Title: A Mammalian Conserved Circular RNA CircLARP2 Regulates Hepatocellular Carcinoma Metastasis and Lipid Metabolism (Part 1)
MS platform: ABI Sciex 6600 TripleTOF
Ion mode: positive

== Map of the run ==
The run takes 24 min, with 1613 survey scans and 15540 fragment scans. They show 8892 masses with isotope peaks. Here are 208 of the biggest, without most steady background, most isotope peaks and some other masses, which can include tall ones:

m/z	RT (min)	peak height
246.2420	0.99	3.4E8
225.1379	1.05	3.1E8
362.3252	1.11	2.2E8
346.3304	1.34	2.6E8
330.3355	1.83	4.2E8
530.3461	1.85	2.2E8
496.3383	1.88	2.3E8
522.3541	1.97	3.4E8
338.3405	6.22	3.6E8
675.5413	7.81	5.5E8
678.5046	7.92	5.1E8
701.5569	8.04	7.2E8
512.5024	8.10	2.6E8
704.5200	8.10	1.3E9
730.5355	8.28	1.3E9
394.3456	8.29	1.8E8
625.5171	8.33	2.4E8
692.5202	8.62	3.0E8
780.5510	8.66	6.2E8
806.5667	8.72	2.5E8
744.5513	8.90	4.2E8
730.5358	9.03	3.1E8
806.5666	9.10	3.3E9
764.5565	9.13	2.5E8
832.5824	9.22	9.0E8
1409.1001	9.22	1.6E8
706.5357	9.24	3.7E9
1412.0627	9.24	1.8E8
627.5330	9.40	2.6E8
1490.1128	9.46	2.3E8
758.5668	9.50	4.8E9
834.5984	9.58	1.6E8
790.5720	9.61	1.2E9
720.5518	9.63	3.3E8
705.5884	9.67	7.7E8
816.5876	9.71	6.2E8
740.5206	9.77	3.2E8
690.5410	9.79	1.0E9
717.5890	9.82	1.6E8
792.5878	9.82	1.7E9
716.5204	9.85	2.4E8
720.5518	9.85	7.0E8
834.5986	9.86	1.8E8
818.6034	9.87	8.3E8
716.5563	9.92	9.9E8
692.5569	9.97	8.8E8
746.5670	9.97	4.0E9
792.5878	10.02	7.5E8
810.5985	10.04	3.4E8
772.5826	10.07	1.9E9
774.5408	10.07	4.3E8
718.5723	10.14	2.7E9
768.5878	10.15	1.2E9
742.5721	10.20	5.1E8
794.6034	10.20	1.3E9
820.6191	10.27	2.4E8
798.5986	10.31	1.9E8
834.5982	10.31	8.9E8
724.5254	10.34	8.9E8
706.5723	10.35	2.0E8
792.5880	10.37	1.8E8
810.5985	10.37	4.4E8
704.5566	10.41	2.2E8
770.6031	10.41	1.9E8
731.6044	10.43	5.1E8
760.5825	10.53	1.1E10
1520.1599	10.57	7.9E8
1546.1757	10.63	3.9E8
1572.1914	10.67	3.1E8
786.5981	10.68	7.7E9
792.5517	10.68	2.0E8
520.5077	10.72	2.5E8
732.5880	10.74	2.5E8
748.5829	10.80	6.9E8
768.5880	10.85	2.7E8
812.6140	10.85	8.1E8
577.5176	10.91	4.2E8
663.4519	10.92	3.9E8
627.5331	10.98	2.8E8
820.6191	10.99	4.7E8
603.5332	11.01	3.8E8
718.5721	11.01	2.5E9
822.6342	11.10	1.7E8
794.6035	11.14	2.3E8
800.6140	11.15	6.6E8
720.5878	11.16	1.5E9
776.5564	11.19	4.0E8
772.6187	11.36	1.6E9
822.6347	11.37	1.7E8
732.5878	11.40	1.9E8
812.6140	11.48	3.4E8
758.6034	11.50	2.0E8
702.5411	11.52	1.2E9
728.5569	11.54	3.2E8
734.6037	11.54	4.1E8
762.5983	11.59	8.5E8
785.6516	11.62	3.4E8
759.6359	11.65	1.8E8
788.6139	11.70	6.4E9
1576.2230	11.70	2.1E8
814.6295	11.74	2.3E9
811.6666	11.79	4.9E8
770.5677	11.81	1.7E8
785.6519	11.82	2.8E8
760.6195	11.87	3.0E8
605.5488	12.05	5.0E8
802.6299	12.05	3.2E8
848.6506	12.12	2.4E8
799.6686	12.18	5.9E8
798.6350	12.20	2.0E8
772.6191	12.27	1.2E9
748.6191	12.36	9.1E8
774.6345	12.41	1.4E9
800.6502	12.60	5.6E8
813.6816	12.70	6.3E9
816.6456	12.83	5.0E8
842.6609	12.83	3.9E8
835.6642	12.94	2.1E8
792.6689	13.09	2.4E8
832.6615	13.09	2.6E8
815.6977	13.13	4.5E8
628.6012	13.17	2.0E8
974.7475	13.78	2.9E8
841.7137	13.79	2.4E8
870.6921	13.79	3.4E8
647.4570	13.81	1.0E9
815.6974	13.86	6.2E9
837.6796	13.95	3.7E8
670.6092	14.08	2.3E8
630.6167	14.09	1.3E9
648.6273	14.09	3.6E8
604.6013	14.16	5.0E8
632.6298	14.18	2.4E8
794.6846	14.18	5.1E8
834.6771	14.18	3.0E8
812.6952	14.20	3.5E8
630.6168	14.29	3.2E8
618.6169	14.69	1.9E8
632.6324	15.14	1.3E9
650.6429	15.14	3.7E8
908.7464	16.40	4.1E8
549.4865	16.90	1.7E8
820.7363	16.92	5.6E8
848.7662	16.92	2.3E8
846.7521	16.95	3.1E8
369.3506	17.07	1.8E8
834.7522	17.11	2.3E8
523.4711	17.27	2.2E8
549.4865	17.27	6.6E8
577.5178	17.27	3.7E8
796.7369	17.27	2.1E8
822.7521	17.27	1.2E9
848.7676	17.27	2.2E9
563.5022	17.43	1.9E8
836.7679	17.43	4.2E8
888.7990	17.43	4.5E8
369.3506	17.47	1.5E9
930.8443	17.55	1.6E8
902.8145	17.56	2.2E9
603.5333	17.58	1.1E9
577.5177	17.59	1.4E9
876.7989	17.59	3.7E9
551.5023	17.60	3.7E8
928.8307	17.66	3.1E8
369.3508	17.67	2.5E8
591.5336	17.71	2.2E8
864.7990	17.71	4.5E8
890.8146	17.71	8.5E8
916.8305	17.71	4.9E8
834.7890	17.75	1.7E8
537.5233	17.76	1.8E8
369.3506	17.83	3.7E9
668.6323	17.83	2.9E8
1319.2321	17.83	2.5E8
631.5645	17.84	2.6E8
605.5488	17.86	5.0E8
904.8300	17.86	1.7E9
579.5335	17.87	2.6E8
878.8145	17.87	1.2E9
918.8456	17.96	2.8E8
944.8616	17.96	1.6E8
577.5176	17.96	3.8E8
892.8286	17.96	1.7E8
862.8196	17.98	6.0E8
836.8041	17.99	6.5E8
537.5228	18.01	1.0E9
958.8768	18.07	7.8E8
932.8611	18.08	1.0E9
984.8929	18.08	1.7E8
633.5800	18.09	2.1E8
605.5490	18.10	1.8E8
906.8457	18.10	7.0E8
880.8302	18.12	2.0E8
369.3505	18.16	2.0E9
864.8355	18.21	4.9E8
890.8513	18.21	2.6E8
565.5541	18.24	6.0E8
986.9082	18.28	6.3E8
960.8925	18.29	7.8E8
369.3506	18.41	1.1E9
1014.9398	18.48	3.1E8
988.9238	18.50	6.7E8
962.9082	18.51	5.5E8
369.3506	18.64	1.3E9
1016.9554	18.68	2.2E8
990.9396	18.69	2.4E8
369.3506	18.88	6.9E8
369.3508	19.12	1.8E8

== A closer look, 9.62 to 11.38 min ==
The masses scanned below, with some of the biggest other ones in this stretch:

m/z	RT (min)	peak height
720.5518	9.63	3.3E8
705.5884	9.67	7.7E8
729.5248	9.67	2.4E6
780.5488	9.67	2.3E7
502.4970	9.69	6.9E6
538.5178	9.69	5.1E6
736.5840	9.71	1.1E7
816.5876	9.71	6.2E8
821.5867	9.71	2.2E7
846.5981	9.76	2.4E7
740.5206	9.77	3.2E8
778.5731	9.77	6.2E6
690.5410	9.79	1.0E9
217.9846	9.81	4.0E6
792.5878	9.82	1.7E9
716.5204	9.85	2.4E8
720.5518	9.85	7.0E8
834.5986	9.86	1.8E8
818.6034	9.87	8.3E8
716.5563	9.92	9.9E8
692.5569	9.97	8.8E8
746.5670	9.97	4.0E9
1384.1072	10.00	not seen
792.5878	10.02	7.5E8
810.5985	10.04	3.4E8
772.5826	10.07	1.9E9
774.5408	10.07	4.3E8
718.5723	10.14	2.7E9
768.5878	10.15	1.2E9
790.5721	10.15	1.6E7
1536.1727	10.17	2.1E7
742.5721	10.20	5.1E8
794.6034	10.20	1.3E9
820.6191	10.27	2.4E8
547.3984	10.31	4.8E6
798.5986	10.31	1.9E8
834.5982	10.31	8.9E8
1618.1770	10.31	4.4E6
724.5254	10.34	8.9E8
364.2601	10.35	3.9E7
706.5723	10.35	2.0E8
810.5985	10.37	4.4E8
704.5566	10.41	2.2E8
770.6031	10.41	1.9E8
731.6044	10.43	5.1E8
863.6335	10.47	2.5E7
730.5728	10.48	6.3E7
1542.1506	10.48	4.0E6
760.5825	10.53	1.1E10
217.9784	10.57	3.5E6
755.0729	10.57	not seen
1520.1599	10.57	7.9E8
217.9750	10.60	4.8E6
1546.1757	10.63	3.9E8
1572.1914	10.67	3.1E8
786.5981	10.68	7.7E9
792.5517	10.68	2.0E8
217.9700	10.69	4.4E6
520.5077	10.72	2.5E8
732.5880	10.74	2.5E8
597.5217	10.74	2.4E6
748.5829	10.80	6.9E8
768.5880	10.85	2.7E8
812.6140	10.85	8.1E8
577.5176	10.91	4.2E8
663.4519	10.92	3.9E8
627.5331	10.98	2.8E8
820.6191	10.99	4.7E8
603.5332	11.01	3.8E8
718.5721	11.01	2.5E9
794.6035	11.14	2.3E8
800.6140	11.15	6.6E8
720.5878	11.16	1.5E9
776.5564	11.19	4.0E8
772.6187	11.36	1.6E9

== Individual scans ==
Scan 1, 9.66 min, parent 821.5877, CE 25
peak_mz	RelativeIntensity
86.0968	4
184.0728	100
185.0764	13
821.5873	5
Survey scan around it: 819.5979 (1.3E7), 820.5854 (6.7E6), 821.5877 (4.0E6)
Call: Tentative composition C47H83NO8P+.

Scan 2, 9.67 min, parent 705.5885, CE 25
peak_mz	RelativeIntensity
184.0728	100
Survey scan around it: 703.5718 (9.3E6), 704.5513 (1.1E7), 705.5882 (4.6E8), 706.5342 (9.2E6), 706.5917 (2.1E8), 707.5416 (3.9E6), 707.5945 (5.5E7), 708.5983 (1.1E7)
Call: Composition C39H82N2O6P+; not identified further. Likely class: Sphingolipids.
Peaks: 184.0728 C5H15NO4P+

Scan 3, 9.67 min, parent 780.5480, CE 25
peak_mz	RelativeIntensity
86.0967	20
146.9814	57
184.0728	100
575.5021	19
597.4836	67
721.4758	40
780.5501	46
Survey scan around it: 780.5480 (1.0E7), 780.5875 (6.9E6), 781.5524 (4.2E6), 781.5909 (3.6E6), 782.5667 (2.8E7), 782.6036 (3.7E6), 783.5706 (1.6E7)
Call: Composition C42H80NNaO8P+; not identified further.
Peaks: 86.0967 C5H12N+; 146.9814 C2H5NaO4P+; 721.4758 C39H71NaO8P+ (C3H9N lost); 780.5501 C42H80NNaO8P+ precursor

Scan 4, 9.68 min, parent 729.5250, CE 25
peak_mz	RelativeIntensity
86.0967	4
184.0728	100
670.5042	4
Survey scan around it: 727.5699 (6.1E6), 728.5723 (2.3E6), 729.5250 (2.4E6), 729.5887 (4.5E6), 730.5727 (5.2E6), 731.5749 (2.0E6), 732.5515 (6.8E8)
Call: Likely the lipid PC 32:3 (C40H74NO8P, [M+H]+). The selected precursor is its M+1 isotope peak. The spectrum may be mixed.

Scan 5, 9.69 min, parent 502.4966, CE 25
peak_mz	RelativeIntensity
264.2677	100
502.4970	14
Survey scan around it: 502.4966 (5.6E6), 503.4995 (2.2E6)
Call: Tentative composition C34H64NO+.
Peaks: 264.2677 C18H34N+; 502.4970 C34H64NO+ precursor

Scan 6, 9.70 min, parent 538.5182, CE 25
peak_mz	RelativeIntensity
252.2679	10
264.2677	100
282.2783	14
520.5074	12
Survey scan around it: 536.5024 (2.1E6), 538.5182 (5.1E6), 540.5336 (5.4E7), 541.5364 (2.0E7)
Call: Fragments are those of a ceramide. Mass fits Cer 18:1;O2/16:0, C34H67NO3, as [M+H]+.
Peaks: 252.2679 C17H34N+; 264.2677 C18H34N+; 282.2783 C18H36NO+; 520.5074 C34H66NO2+ (H2O lost)

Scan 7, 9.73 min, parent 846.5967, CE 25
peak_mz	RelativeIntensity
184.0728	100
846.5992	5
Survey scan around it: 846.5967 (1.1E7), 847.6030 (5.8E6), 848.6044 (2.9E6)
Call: Likely formula C49H84NO8P ([M+H]+, ion C49H85NO8P+). Likely class: Glycerophospholipids.
Peaks: 184.0728 C5H15NO4P+; 846.5992 C49H85NO8P+ precursor

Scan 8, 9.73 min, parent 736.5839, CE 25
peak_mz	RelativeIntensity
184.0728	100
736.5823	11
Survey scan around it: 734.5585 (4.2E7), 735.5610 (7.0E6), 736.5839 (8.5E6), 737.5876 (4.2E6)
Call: A weak lead: PC O-32:0;O, C40H82NO8P, [M+H]+.
Peaks: 184.0728 C5H15NO4P+; 736.5823 C40H83NO8P+ precursor

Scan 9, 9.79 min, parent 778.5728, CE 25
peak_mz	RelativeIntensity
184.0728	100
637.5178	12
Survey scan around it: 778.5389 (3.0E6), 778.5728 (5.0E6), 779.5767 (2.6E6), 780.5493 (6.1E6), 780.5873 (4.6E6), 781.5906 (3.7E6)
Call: Tentative composition C45H81NO7P+.
Peaks: 184.0728 C5H15NO4P+

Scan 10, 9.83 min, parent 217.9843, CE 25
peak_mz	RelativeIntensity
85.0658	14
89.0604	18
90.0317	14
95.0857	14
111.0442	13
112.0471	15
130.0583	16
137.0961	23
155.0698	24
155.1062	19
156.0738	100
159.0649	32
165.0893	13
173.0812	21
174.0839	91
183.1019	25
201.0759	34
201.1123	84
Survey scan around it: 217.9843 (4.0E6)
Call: No annotation.

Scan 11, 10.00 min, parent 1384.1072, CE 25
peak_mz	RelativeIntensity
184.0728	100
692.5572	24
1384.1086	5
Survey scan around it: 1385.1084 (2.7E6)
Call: Likely the lipid PC O-30:0 (C38H78NO7P, [2M+H]+). This ion alone may not settle the call.
Peaks: 184.0728 C5H15NO4P+; 1384.1086 C76H157N2O14P2+ precursor

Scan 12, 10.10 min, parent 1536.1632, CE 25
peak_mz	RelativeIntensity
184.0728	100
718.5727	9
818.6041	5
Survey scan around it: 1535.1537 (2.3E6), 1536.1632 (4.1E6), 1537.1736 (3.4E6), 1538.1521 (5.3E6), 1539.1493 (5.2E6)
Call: A weak lead: PC O-36:4, C44H82NO7P, [2M+H]+. This ion alone may not settle the call.
Peaks: 184.0728 C5H15NO4P+

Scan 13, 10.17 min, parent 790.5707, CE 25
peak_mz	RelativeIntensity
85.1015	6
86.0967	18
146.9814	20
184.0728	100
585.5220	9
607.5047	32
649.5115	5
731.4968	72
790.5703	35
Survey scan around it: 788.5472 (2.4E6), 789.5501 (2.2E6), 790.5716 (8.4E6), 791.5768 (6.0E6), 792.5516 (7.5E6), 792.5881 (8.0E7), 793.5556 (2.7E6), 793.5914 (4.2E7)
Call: Comes out with scan 12, and the two masses fit one molecule, C44H82NO7P, as [2M+H]+ there and [M+Na]+ here. The ion is then C44H82NNaO7P+.
Peaks: 85.1015 C6H13+; 86.0967 C5H12N+; 146.9814 C2H5NaO4P+; 585.5220 C37H70NaO3+; 731.4968 C41H73NaO7P+ (C3H9N lost); 790.5703 C44H82NNaO7P+ precursor

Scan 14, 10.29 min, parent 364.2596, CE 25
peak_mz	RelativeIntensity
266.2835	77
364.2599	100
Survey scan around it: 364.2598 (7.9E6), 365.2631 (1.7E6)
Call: Composition C18H39NO4P+; not identified further. May be an in-source fragment.
Peaks: 266.2835 C18H36N+ (H3PO4 lost); 364.2599 C18H39NO4P+ precursor

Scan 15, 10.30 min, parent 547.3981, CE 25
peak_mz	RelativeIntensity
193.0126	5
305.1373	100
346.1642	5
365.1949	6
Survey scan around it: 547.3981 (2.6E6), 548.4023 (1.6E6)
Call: Composition C33H55O6+; not identified further.

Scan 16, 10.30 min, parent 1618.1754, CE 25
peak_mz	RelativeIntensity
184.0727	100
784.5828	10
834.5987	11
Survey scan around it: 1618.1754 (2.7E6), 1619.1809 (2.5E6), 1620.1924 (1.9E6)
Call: Tentative composition C90H168N2NaO16P2+.

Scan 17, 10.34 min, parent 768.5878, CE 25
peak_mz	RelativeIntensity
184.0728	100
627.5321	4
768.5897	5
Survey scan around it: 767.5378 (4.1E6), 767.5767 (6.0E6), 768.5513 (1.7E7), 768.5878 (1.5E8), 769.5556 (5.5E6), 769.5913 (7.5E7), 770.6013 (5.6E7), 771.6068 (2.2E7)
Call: This mass peaks at the same time as that of scan 12, and together they fit one molecule, C44H82NO7P, as [2M+H]+ there and [M+H]+ here. Lipid PC O-36:4 (C44H82NO7P, [M+H]+); chains and positions are not fixed.
Peaks: 184.0728 C5H15NO4P+; 768.5897 C44H83NO7P+ precursor

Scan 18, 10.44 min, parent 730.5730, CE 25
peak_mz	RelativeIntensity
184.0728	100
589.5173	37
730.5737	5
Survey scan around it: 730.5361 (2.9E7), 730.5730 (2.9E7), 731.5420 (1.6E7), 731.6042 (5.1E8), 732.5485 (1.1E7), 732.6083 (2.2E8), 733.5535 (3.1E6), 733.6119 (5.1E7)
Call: Composition C41H81NO7P+; not identified further.
Peaks: 184.0728 C5H15NO4P+; 589.5173 C38H69O4+; 730.5737 C41H81NO7P+ precursor

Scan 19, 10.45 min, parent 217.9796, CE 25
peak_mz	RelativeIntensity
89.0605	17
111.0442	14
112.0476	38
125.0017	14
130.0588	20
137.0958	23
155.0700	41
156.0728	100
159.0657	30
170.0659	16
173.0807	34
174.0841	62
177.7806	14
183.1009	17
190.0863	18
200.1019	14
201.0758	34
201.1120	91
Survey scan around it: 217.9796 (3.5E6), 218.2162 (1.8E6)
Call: No annotation.

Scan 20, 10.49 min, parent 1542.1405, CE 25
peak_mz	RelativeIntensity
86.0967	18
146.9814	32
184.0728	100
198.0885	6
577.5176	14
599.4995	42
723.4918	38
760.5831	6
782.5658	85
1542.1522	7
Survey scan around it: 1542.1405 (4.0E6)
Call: Composition C84H164N2NaO16P2+; not identified further. This ion alone may not settle the call. Some main peaks are unassigned, so the spectrum may be mixed.

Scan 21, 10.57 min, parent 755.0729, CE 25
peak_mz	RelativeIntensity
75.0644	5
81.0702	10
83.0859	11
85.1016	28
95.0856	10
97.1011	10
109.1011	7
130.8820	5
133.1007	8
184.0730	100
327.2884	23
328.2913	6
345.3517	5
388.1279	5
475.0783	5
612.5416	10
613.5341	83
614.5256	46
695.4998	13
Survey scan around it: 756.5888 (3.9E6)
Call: Fragments with one fitting formula: 109.1011 C8H13+, 97.1011 C7H13+, 95.0856 C7H11+, 85.1016 C6H13+, 83.0859 C6H11+, 81.0702 C6H9+.

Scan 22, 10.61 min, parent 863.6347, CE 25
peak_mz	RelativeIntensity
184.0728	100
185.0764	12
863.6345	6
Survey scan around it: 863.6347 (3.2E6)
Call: Likely the lipid PC 42:6 (C50H88NO8P, [M+H]+). The selected precursor is its M+1 isotope peak.

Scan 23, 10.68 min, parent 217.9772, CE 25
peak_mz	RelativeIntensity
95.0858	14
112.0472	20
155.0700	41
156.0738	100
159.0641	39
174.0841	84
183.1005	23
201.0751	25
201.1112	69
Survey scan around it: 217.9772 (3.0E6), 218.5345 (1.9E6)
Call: Unknown.

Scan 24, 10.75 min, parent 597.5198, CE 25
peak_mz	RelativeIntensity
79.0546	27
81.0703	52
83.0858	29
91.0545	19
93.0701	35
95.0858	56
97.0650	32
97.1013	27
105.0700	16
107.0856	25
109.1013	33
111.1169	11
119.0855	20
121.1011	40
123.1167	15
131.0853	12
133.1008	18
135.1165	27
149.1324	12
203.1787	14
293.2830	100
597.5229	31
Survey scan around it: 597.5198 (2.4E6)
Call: Fragments with one fitting formula: 149.1324 C11H17+, 135.1165 C10H15+, 133.1008 C10H13+, 131.0853 C10H11+, 123.1167 C9H15+, 121.1011 C9H13+, 119.0855 C9H11+, 111.1169 C8H15+, 109.1013 C8H13+, 107.0856 C8H11+, 105.0700 C8H9+, 97.1013 C7H13+, 97.0650 C6H9O+, 95.0858 C7H11+, 93.0701 C7H9+, 91.0545 C7H7+, 83.0858 C6H11+, 81.0703 C6H9+, 79.0546 C6H7+.

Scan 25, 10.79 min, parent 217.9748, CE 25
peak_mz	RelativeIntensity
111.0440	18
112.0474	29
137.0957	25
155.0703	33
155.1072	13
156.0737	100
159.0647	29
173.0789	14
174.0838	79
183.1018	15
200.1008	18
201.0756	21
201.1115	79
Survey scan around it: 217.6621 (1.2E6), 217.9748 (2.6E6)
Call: Unknown.

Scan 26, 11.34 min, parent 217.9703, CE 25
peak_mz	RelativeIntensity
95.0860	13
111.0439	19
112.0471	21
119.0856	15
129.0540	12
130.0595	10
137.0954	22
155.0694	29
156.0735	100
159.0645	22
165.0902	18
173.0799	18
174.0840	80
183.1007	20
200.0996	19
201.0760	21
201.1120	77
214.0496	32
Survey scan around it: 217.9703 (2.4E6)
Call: No confident match or formula.

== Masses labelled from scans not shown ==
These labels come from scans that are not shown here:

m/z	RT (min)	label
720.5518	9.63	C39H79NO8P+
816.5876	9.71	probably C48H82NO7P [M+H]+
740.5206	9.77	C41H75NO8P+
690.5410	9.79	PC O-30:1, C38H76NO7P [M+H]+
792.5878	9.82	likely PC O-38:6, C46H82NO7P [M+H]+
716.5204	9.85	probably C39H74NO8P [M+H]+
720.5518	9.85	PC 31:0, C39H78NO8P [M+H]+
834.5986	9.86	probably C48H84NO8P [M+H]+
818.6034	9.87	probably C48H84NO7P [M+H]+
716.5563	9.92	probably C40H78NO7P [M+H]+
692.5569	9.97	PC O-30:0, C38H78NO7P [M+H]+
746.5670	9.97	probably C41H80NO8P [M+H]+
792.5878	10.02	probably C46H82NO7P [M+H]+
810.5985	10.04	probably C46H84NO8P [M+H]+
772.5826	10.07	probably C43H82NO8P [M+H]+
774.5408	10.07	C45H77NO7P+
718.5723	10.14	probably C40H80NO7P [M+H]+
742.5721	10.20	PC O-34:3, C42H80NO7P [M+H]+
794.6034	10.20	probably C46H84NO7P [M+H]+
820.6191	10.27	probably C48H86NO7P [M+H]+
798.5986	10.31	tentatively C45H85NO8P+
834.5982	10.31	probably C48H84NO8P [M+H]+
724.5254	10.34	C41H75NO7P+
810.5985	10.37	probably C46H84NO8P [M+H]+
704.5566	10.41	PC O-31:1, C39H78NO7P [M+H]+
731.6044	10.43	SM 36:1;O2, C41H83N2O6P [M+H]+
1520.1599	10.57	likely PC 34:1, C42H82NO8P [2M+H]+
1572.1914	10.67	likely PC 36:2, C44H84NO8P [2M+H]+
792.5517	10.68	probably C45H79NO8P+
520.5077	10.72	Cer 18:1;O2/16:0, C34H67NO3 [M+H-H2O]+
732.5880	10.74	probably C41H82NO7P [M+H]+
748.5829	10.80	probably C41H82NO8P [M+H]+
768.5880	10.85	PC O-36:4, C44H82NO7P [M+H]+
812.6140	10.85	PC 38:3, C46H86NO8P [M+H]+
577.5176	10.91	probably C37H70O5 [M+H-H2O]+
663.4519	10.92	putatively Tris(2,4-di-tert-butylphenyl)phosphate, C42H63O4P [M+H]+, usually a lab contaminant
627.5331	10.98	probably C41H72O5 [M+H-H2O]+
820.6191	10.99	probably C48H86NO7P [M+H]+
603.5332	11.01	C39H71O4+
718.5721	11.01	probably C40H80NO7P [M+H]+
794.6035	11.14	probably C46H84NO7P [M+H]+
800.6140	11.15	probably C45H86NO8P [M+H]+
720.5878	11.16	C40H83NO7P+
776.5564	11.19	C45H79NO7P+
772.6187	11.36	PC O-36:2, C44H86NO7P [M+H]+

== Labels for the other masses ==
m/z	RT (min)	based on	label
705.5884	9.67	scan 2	C39H82N2O6P+
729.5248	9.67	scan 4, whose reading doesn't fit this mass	unlabelled
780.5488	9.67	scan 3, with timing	C42H80NNaO8P+, though it may just be [M+2Na-H]+ of the molecule that gives 736.5840 (tentatively PC O-32:0;O)
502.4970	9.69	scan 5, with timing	probably [M+H-2H2O]+ of the molecule that gives 538.5178 (Cer 18:1;O2/16:0)
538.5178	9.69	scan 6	Cer 18:1;O2/16:0, C34H67NO3 [M+H]+
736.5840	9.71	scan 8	tentatively PC O-32:0;O, C40H82NO8P [M+H]+
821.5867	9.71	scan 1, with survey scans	probably an isotope peak of 820.5814
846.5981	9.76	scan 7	probably C49H84NO8P [M+H]+
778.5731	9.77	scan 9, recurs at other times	tentatively C45H81NO7P+ (perhaps background, or a peak's tail)
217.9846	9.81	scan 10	unlabelled
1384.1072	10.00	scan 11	likely PC O-30:0, C38H78NO7P [2M+H]+ (not in the survey scan, so doubtful)
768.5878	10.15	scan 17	PC O-36:4, C44H82NO7P [M+H]+
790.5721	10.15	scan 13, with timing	probably [M+Na]+ of the molecule that gives 768.5878 (PC O-36:4)
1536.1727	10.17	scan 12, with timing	probably [2M+H]+ of the molecule that gives 768.5878 (PC O-36:4)
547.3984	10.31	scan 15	probably C33H55O6+
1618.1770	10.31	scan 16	tentatively C90H168N2NaO16P2+
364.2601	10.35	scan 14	probably C18H39NO4P+
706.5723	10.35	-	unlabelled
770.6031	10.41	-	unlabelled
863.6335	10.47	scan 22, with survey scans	probably an isotope peak of 862.6298
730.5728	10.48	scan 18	C41H81NO7P+
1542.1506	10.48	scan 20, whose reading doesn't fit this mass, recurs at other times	unlabelled (perhaps background, or a peak's tail)
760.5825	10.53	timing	probably [M+H]+ of the molecule that gives 1520.1599 (likely PC 34:1)
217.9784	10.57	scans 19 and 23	unlabelled
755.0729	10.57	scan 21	unlabelled
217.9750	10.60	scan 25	unlabelled
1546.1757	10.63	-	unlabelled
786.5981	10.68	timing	probably [M+H]+ of the molecule that gives 1572.1914 (likely PC 36:2)
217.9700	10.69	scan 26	unlabelled
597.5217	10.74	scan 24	unlabelled

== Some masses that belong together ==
- At 9.69 min, 2 masses probably come from one molecule, Cer 18:1;O2/16:0 (C34H67NO3): 538.5178 [M+H]+ and 502.4970 [M+H-2H2O]+.
- At 10.15 min, 3 masses probably come from one molecule, PC O-36:4 (C44H82NO7P): 768.5878 [M+H]+, 790.5721 [M+Na]+ and 1536.1727 [2M+H]+.
- At 10.57 min, 2 masses probably come from one molecule, likely PC 34:1 (C42H82NO8P): 1520.1599 [2M+H]+ and 760.5825 [M+H]+.
- At 10.67 min, 2 masses probably come from one molecule, likely PC 36:2 (C44H84NO8P): 1572.1914 [2M+H]+ and 786.5981 [M+H]+.